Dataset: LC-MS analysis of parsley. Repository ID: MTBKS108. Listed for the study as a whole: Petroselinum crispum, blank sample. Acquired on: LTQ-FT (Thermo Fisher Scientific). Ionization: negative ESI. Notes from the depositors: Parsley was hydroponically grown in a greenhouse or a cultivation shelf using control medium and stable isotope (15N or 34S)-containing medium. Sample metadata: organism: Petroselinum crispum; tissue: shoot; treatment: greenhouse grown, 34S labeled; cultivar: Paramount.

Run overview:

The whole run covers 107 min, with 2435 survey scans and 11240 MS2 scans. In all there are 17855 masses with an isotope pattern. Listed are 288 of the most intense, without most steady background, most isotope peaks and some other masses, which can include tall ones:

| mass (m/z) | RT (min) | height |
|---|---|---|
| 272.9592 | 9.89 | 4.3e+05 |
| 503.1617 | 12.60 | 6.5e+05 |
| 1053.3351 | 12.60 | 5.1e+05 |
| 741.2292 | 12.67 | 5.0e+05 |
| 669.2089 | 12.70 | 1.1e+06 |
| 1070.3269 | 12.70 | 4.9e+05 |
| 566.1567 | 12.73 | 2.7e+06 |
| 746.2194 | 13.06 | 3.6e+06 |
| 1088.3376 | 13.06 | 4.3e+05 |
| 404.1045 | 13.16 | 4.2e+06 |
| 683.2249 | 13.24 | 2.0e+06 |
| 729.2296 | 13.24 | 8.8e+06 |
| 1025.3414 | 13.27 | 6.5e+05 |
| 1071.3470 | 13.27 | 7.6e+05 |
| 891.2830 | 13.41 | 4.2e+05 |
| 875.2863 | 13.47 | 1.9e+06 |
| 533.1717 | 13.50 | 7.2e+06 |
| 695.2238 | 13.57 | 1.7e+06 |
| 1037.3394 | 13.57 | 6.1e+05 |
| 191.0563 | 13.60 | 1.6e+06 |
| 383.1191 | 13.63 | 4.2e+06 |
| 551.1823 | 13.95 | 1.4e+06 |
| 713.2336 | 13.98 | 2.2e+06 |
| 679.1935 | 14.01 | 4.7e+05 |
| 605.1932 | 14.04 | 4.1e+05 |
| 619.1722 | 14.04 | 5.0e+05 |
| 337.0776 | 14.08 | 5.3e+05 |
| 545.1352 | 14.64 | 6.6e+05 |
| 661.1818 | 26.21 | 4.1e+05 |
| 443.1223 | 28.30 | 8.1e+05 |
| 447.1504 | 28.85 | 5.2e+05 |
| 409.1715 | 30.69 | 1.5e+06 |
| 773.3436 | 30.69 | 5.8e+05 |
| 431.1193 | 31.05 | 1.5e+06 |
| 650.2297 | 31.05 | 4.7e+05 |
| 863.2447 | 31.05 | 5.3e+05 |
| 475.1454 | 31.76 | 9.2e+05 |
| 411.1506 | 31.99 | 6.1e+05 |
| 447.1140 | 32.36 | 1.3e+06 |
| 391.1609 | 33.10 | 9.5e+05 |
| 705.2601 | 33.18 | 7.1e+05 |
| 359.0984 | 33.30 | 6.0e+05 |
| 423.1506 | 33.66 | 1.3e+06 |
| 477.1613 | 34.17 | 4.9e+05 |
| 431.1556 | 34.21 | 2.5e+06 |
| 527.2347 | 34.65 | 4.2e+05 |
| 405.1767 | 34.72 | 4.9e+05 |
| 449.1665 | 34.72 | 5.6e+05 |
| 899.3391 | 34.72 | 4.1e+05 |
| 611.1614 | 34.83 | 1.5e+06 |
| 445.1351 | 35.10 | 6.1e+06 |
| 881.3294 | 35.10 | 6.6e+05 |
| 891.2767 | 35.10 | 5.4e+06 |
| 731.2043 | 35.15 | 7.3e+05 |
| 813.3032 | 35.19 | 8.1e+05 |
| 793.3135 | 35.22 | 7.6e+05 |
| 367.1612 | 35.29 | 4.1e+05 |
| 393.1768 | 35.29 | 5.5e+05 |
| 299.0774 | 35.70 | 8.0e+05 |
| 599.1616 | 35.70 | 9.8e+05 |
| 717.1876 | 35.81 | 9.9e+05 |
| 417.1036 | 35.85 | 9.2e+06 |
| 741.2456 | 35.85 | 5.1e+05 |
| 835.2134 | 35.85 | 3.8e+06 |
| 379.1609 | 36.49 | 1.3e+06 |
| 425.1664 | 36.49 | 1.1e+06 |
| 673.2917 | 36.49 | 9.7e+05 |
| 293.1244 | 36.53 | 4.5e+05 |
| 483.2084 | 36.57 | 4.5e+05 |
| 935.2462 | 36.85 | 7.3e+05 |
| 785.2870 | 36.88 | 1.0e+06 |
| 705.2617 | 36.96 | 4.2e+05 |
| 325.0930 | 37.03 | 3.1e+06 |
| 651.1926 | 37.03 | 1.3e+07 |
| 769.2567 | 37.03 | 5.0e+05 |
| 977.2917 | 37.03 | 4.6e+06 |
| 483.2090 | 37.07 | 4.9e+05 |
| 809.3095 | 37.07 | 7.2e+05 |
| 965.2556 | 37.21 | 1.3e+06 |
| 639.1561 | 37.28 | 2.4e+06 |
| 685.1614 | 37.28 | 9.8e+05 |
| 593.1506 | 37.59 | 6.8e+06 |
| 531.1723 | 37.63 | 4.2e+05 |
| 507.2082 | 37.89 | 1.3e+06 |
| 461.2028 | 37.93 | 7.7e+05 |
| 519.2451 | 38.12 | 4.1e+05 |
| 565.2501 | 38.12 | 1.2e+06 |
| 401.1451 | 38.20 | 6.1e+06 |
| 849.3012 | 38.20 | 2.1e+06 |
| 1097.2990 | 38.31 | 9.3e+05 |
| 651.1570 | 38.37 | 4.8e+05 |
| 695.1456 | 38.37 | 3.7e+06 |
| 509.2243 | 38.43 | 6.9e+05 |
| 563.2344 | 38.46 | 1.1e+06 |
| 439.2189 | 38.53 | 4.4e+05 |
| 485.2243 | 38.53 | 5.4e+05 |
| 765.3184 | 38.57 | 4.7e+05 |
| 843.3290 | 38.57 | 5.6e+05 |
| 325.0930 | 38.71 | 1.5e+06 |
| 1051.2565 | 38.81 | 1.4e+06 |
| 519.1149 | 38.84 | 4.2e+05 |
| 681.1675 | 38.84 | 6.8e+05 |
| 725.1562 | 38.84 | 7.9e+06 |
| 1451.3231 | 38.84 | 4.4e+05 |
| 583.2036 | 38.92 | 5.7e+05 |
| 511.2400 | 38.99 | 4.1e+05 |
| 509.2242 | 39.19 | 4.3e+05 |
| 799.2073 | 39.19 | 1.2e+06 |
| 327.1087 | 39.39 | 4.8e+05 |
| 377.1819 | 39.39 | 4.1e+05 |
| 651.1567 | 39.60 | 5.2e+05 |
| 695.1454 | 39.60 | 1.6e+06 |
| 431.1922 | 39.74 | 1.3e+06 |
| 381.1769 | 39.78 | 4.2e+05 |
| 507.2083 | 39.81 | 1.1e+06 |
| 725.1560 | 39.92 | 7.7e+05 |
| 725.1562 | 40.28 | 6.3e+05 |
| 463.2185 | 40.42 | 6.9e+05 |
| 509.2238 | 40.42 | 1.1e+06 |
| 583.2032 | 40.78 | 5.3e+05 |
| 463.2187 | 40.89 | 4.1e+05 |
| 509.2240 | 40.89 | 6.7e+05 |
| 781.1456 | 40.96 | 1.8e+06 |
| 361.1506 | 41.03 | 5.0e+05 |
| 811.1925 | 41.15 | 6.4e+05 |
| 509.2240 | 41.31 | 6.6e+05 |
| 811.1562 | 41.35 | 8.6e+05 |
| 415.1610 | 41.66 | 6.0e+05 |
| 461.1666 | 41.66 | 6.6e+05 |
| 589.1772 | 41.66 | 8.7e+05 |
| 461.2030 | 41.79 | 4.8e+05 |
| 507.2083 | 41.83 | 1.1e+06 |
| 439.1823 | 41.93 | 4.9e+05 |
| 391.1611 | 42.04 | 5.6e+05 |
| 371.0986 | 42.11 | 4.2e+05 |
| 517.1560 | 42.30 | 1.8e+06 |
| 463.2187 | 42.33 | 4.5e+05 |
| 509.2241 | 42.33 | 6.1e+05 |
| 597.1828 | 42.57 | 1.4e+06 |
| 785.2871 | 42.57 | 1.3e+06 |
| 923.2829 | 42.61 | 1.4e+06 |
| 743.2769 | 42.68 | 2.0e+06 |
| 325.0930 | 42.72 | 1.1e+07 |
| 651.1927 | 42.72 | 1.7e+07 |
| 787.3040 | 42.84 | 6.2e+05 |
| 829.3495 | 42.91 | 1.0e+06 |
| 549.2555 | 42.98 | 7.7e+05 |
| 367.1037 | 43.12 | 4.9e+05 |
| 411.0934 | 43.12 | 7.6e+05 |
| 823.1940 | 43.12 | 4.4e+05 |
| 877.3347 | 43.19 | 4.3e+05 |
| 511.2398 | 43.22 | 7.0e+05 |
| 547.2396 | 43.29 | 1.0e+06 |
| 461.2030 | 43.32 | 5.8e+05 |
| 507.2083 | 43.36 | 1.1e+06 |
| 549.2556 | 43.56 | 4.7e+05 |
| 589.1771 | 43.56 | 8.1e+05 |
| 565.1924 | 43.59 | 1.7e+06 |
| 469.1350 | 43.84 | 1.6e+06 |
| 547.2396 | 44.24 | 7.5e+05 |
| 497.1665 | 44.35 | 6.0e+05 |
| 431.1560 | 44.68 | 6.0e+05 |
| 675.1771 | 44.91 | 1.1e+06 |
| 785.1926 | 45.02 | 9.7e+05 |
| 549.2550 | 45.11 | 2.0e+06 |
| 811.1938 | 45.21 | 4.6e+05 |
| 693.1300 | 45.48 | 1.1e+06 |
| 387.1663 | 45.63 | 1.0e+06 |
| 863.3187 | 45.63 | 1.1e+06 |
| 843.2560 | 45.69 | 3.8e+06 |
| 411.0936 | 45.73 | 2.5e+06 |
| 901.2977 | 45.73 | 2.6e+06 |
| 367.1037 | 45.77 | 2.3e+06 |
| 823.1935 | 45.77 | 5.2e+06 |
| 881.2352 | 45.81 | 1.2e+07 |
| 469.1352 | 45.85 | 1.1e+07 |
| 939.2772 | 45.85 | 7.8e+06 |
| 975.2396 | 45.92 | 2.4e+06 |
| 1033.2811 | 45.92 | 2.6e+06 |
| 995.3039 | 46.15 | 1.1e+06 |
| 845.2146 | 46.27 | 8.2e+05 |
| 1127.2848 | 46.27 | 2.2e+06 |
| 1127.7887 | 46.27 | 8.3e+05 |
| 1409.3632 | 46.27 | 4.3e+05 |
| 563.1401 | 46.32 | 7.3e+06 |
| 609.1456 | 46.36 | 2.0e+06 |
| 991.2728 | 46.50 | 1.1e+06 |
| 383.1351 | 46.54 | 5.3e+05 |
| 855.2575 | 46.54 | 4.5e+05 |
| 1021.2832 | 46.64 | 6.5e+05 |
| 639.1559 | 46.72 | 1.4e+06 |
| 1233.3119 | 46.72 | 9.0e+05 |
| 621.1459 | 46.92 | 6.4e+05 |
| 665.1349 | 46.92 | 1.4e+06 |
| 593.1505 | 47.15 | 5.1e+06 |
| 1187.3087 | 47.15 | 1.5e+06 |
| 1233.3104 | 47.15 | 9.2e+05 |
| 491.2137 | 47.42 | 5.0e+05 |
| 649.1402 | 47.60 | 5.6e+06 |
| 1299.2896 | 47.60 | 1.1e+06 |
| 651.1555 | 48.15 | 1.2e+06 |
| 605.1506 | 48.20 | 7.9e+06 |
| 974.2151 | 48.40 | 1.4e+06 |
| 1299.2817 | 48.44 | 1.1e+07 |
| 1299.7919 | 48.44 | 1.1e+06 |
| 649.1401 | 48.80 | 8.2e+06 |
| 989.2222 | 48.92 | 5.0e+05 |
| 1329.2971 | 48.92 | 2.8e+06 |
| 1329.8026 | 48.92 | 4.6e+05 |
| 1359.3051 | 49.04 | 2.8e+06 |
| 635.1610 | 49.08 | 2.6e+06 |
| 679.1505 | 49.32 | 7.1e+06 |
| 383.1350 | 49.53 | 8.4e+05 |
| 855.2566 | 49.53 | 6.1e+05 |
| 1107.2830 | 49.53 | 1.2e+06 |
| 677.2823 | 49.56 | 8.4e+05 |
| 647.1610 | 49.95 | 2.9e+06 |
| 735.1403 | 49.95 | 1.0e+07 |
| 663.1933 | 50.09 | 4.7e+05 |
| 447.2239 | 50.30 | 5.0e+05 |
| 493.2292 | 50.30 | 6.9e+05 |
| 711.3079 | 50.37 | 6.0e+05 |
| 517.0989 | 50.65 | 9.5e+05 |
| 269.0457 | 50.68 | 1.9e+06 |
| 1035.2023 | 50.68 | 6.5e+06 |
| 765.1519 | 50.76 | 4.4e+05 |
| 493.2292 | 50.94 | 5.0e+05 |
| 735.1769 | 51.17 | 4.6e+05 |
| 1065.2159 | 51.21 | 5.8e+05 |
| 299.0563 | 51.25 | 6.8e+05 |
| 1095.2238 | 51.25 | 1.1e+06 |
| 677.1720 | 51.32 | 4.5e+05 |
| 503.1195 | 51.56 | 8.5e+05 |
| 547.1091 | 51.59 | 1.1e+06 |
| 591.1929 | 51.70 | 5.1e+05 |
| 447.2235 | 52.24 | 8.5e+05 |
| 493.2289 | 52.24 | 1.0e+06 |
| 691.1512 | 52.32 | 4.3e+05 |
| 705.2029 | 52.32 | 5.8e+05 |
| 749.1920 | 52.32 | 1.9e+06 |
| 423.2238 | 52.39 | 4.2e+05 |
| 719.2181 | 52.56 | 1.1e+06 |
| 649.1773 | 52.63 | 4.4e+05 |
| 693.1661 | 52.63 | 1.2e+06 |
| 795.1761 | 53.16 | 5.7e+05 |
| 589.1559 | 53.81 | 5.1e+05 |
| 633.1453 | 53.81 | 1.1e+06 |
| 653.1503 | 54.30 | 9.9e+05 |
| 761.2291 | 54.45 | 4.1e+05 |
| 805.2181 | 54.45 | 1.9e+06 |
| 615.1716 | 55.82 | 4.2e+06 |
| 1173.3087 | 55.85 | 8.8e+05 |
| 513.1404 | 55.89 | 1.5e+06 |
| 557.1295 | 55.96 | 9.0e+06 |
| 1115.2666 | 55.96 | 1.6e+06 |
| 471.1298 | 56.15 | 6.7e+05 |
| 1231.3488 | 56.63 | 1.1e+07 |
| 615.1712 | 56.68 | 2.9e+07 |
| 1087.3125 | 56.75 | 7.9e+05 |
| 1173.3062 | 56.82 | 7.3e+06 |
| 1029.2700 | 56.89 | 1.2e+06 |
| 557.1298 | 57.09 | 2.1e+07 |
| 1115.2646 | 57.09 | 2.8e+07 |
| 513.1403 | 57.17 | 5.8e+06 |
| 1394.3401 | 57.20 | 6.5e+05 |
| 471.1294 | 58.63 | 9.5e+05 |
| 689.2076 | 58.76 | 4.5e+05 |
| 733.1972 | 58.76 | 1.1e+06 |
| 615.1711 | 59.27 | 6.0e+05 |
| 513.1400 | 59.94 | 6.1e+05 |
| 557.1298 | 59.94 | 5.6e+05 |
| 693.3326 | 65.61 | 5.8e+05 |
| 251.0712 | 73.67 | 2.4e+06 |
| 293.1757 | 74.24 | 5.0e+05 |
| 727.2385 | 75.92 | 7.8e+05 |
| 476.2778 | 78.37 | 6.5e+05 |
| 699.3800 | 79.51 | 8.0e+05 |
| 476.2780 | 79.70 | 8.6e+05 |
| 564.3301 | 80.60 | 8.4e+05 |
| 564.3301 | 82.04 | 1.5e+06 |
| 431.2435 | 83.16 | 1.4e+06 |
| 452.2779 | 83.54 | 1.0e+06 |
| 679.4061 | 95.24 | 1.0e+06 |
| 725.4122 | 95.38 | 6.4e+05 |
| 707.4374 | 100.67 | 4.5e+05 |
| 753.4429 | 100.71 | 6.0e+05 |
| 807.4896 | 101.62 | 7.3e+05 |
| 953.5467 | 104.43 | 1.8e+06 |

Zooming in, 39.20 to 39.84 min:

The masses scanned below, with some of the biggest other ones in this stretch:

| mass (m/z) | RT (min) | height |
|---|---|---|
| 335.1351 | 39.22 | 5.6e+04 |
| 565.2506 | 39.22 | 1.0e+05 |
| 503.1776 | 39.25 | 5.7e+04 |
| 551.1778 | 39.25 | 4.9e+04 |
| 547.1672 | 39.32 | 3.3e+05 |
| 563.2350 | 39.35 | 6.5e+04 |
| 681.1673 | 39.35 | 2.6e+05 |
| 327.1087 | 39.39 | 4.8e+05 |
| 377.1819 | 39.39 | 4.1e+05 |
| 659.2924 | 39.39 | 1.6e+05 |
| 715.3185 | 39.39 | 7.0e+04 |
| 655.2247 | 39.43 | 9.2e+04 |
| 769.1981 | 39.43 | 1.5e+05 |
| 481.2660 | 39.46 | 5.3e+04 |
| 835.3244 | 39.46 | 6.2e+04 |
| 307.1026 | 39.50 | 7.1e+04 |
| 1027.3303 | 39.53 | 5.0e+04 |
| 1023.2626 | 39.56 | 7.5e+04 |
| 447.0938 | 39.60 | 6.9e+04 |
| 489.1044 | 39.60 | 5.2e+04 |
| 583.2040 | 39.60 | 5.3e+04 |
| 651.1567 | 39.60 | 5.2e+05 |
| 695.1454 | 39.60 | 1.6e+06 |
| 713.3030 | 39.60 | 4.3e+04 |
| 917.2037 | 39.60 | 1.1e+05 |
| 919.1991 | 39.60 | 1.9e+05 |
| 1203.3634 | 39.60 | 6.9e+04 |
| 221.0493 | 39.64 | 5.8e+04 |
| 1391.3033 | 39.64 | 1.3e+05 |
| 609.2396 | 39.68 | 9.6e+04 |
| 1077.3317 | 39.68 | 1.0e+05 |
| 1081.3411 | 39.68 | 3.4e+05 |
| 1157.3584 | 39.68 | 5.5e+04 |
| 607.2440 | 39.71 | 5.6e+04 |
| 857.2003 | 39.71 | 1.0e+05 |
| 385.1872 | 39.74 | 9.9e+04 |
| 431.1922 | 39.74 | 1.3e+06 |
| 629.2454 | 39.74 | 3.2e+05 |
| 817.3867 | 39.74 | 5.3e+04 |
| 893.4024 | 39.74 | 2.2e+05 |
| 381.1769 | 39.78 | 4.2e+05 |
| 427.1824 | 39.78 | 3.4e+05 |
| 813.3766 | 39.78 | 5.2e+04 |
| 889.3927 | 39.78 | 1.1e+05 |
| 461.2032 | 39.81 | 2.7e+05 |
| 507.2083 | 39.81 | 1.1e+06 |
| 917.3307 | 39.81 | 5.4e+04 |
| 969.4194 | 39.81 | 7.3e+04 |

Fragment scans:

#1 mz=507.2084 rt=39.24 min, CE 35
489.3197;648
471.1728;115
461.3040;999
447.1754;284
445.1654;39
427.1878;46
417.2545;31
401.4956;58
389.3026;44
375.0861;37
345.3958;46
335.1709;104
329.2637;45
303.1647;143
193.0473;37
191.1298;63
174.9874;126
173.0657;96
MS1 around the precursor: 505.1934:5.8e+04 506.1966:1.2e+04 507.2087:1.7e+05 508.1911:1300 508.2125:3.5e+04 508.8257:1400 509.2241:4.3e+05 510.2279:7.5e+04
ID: Tentative composition C22H35O13-. This scan alone may not settle the call. Some main peaks are unassigned, so the spectrum may be mixed.

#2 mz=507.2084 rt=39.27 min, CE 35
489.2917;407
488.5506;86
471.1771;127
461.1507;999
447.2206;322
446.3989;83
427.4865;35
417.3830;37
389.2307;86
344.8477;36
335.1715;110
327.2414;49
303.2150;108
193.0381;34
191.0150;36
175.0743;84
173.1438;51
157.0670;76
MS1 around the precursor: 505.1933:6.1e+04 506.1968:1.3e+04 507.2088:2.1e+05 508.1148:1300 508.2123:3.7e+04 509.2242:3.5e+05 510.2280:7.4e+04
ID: Tentative composition C22H35O13-. This scan alone may not settle the call. Some main peaks are unassigned, so the spectrum may be mixed.

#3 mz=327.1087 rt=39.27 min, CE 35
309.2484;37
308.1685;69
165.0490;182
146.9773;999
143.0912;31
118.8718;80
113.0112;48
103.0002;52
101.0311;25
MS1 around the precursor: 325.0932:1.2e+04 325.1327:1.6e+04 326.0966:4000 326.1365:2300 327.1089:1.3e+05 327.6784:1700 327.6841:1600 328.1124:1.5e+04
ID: Tentative composition C15H19O8-. This scan alone may not settle the call. Some main peaks are unassigned, so the spectrum may be mixed.

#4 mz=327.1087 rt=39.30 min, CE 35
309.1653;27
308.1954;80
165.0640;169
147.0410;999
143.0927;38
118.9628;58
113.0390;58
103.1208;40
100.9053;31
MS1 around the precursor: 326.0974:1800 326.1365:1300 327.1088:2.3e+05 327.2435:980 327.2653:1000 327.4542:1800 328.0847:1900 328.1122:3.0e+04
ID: Tentative composition C15H19O8-. Some main peaks are unassigned, so the spectrum may be mixed.

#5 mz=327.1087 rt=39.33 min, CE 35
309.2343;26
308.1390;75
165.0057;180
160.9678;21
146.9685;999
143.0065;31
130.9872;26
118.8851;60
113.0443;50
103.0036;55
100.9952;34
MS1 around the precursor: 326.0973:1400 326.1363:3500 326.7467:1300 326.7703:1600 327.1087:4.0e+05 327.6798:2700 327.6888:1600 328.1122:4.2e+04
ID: Tentative composition C15H19O8-. This scan alone may not settle the call. Some main peaks are unassigned, so the spectrum may be mixed.

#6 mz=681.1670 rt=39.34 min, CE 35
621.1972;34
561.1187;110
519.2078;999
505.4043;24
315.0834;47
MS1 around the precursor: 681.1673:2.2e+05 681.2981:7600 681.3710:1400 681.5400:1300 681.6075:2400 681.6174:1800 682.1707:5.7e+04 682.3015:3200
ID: Tentative composition C30H33O18-. This scan alone may not settle the call. Some main peaks are unassigned, so the spectrum may be mixed.

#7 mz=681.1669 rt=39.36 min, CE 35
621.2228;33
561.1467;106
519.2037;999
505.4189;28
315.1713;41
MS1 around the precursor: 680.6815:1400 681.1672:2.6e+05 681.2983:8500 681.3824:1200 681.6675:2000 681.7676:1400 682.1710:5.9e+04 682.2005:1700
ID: Tentative composition C30H33O18-. This scan alone may not settle the call. Some main peaks are unassigned, so the spectrum may be mixed.

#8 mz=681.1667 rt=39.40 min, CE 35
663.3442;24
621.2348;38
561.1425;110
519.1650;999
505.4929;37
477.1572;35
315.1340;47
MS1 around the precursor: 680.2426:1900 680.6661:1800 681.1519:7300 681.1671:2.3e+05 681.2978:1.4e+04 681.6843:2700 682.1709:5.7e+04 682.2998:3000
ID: Tentative composition C30H33O18-. This scan alone may not settle the call.

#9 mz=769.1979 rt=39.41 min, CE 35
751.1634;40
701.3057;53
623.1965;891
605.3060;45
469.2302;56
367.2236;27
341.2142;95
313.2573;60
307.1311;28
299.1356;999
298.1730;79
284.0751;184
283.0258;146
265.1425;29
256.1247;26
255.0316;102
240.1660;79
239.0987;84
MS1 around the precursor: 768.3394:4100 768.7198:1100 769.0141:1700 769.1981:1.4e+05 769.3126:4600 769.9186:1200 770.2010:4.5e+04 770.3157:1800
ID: Tentative composition C37H37O18-.
Ranked candidates for C37H38O18 [M-H]-:
- COc1cc(O)c2c(=O)c(OC3OC(CO)C(O)C(O)C3OC3OCC(O)(COC(=O)C=Cc4ccc(O)c(OC)c4)C3O)c(-c3ccc(O)cc3)oc2c1: 10%
- not listed: 90%
Peak assignments:
- 299.1356 = C11H23O9-

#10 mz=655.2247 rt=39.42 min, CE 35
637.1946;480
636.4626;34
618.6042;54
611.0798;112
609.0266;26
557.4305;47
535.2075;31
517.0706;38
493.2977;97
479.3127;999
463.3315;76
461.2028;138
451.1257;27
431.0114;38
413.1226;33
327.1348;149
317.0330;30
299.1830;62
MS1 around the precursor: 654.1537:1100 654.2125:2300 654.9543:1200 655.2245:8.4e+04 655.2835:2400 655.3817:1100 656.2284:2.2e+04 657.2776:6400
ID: Tentative composition C30H39O16-. This scan alone may not settle the call. Some main peaks are unassigned, so the spectrum may be mixed.

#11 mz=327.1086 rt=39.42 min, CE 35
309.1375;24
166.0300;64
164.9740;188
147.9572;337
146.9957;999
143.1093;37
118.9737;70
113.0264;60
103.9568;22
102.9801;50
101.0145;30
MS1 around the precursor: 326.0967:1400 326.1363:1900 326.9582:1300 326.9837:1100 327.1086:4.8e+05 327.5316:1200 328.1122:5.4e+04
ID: Tentative composition C15H19O8-. This scan alone may not settle the call. Some main peaks are unassigned, so the spectrum may be mixed.

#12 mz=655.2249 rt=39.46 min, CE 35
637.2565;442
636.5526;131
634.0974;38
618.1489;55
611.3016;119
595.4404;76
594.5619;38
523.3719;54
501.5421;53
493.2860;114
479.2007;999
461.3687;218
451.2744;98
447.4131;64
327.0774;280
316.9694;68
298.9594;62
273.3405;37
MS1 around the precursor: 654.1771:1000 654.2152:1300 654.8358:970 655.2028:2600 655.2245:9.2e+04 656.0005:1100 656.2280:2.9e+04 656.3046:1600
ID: Tentative composition C30H39O16-. Some main peaks are unassigned, so the spectrum may be mixed.

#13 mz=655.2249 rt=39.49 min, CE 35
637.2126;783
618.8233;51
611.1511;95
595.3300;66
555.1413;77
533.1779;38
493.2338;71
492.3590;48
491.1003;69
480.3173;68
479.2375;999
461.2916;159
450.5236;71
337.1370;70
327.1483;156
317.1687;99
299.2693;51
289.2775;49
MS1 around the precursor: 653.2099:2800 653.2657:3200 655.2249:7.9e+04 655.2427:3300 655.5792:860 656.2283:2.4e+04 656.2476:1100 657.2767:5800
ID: Tentative composition C30H39O16-. This scan alone may not settle the call. Some main peaks are unassigned, so the spectrum may be mixed.

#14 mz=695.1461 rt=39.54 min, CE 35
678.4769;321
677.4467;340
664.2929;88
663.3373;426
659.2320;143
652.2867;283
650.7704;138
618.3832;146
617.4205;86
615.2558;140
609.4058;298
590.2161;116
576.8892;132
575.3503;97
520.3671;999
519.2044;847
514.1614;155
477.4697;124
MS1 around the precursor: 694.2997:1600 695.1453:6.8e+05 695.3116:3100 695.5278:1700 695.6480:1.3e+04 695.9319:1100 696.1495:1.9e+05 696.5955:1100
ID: Tentative composition C30H31O19-. This scan alone may not settle the call. Some main peaks are unassigned, so the spectrum may be mixed.

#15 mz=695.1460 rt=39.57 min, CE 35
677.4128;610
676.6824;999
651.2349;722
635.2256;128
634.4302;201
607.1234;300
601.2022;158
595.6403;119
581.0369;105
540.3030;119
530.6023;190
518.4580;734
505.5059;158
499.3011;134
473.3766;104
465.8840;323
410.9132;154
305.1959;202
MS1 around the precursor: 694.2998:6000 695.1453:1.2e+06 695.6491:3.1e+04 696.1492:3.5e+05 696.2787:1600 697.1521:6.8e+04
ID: Tentative composition C30H31O19-. Some main peaks are unassigned, so the spectrum may be mixed.

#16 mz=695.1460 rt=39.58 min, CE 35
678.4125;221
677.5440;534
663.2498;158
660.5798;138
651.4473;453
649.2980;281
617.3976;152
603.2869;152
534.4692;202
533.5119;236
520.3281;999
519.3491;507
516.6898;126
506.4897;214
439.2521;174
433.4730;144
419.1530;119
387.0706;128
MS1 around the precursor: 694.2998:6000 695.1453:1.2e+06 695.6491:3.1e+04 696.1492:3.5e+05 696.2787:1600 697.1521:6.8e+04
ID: Tentative composition C30H31O19-. This scan alone may not settle the call. Some main peaks are unassigned, so the spectrum may be mixed.

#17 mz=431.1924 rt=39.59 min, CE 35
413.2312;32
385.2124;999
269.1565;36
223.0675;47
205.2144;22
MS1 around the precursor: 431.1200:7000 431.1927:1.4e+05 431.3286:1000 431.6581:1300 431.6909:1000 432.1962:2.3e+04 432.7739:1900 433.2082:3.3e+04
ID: Tentative composition C20H31O10-. This scan alone may not settle the call. Some main peaks are unassigned, so the spectrum may be mixed.

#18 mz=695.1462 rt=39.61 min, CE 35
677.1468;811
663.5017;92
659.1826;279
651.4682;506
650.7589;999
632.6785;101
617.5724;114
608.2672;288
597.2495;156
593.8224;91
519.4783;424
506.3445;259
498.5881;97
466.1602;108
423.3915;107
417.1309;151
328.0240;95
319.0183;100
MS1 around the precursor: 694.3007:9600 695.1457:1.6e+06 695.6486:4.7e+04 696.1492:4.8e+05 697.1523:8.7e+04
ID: Tentative composition C30H31O19-. This scan alone may not settle the call. Some main peaks are unassigned, so the spectrum may be mixed.

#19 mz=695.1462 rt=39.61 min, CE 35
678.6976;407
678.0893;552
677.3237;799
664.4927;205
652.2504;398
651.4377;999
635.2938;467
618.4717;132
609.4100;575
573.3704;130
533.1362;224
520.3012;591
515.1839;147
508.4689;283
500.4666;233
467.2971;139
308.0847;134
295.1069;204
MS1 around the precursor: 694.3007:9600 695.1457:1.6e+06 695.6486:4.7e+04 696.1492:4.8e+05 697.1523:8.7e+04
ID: Tentative composition C30H31O19-. This scan alone may not settle the call. Some main peaks are unassigned, so the spectrum may be mixed.

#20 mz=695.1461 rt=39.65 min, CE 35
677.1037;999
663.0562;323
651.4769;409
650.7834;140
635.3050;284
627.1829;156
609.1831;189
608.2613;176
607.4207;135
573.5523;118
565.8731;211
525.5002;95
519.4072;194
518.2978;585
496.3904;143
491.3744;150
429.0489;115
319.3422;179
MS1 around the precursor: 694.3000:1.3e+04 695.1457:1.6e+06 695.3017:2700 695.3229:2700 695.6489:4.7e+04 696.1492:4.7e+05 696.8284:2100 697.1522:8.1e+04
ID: Tentative composition C30H31O19-. This scan alone may not settle the call. Some main peaks are unassigned, so the spectrum may be mixed.

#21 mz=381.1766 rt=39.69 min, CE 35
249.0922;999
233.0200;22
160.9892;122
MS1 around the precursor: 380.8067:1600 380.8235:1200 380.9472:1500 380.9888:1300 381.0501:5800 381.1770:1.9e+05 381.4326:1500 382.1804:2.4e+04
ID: Tentative composition C16H29O10-. Some main peaks are unassigned, so the spectrum may be mixed.

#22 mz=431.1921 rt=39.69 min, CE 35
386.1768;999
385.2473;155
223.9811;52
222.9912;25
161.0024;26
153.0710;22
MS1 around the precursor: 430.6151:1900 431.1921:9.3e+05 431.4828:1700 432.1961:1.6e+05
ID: Tentative composition C20H31O10-. This scan alone may not settle the call. Some main peaks are unassigned, so the spectrum may be mixed.

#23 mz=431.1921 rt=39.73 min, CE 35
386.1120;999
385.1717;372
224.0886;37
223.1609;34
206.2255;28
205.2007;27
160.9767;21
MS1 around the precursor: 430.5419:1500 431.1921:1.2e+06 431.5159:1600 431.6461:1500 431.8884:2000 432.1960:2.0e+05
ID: Tentative composition C20H31O10-. This scan alone may not settle the call. Some main peaks are unassigned, so the spectrum may be mixed.

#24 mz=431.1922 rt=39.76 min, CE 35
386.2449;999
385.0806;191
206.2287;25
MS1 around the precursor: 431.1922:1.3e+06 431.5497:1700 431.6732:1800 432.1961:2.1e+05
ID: Tentative composition C20H31O10-. This scan alone may not settle the call. Some main peaks are unassigned, so the spectrum may be mixed.

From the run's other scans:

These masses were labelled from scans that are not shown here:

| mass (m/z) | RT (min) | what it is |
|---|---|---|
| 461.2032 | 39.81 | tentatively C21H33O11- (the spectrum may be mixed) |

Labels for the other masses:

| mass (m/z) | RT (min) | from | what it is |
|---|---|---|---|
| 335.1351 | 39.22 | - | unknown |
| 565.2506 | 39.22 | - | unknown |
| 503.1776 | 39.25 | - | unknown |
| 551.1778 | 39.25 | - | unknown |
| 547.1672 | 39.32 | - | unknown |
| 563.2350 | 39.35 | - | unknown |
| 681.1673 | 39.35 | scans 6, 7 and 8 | tentatively C30H33O18- (the spectrum may be mixed) |
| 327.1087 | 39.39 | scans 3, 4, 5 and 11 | tentatively C15H19O8- (the spectrum may be mixed) |
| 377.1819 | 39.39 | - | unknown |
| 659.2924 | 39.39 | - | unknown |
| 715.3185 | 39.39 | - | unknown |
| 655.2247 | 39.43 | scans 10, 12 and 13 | tentatively C30H39O16- (the spectrum may be mixed) |
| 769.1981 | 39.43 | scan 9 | tentatively C37H37O18- |
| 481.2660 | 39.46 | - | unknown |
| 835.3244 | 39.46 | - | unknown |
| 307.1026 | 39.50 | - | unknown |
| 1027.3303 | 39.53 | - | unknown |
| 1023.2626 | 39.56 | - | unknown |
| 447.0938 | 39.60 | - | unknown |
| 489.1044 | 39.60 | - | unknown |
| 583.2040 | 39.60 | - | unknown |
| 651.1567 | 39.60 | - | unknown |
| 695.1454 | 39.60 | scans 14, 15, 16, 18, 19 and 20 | tentatively C30H31O19- (the spectrum may be mixed) |
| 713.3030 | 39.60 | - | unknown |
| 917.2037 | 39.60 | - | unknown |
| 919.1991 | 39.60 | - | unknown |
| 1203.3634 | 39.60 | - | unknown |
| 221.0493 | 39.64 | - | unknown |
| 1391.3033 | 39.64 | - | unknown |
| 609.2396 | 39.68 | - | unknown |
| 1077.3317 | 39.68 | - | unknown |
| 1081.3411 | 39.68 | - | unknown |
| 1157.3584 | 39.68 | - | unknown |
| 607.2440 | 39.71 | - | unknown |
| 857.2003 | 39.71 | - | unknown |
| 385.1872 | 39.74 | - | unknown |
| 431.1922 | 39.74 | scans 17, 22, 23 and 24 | tentatively C20H31O10- (the spectrum may be mixed) |
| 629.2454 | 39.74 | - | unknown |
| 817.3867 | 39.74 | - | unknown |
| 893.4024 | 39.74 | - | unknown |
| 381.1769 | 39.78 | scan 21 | tentatively C16H29O10- (the spectrum may be mixed) |
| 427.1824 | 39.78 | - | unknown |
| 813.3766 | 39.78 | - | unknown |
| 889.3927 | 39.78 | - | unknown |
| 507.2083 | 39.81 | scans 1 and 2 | tentatively C22H35O13- (the spectrum may be mixed) |
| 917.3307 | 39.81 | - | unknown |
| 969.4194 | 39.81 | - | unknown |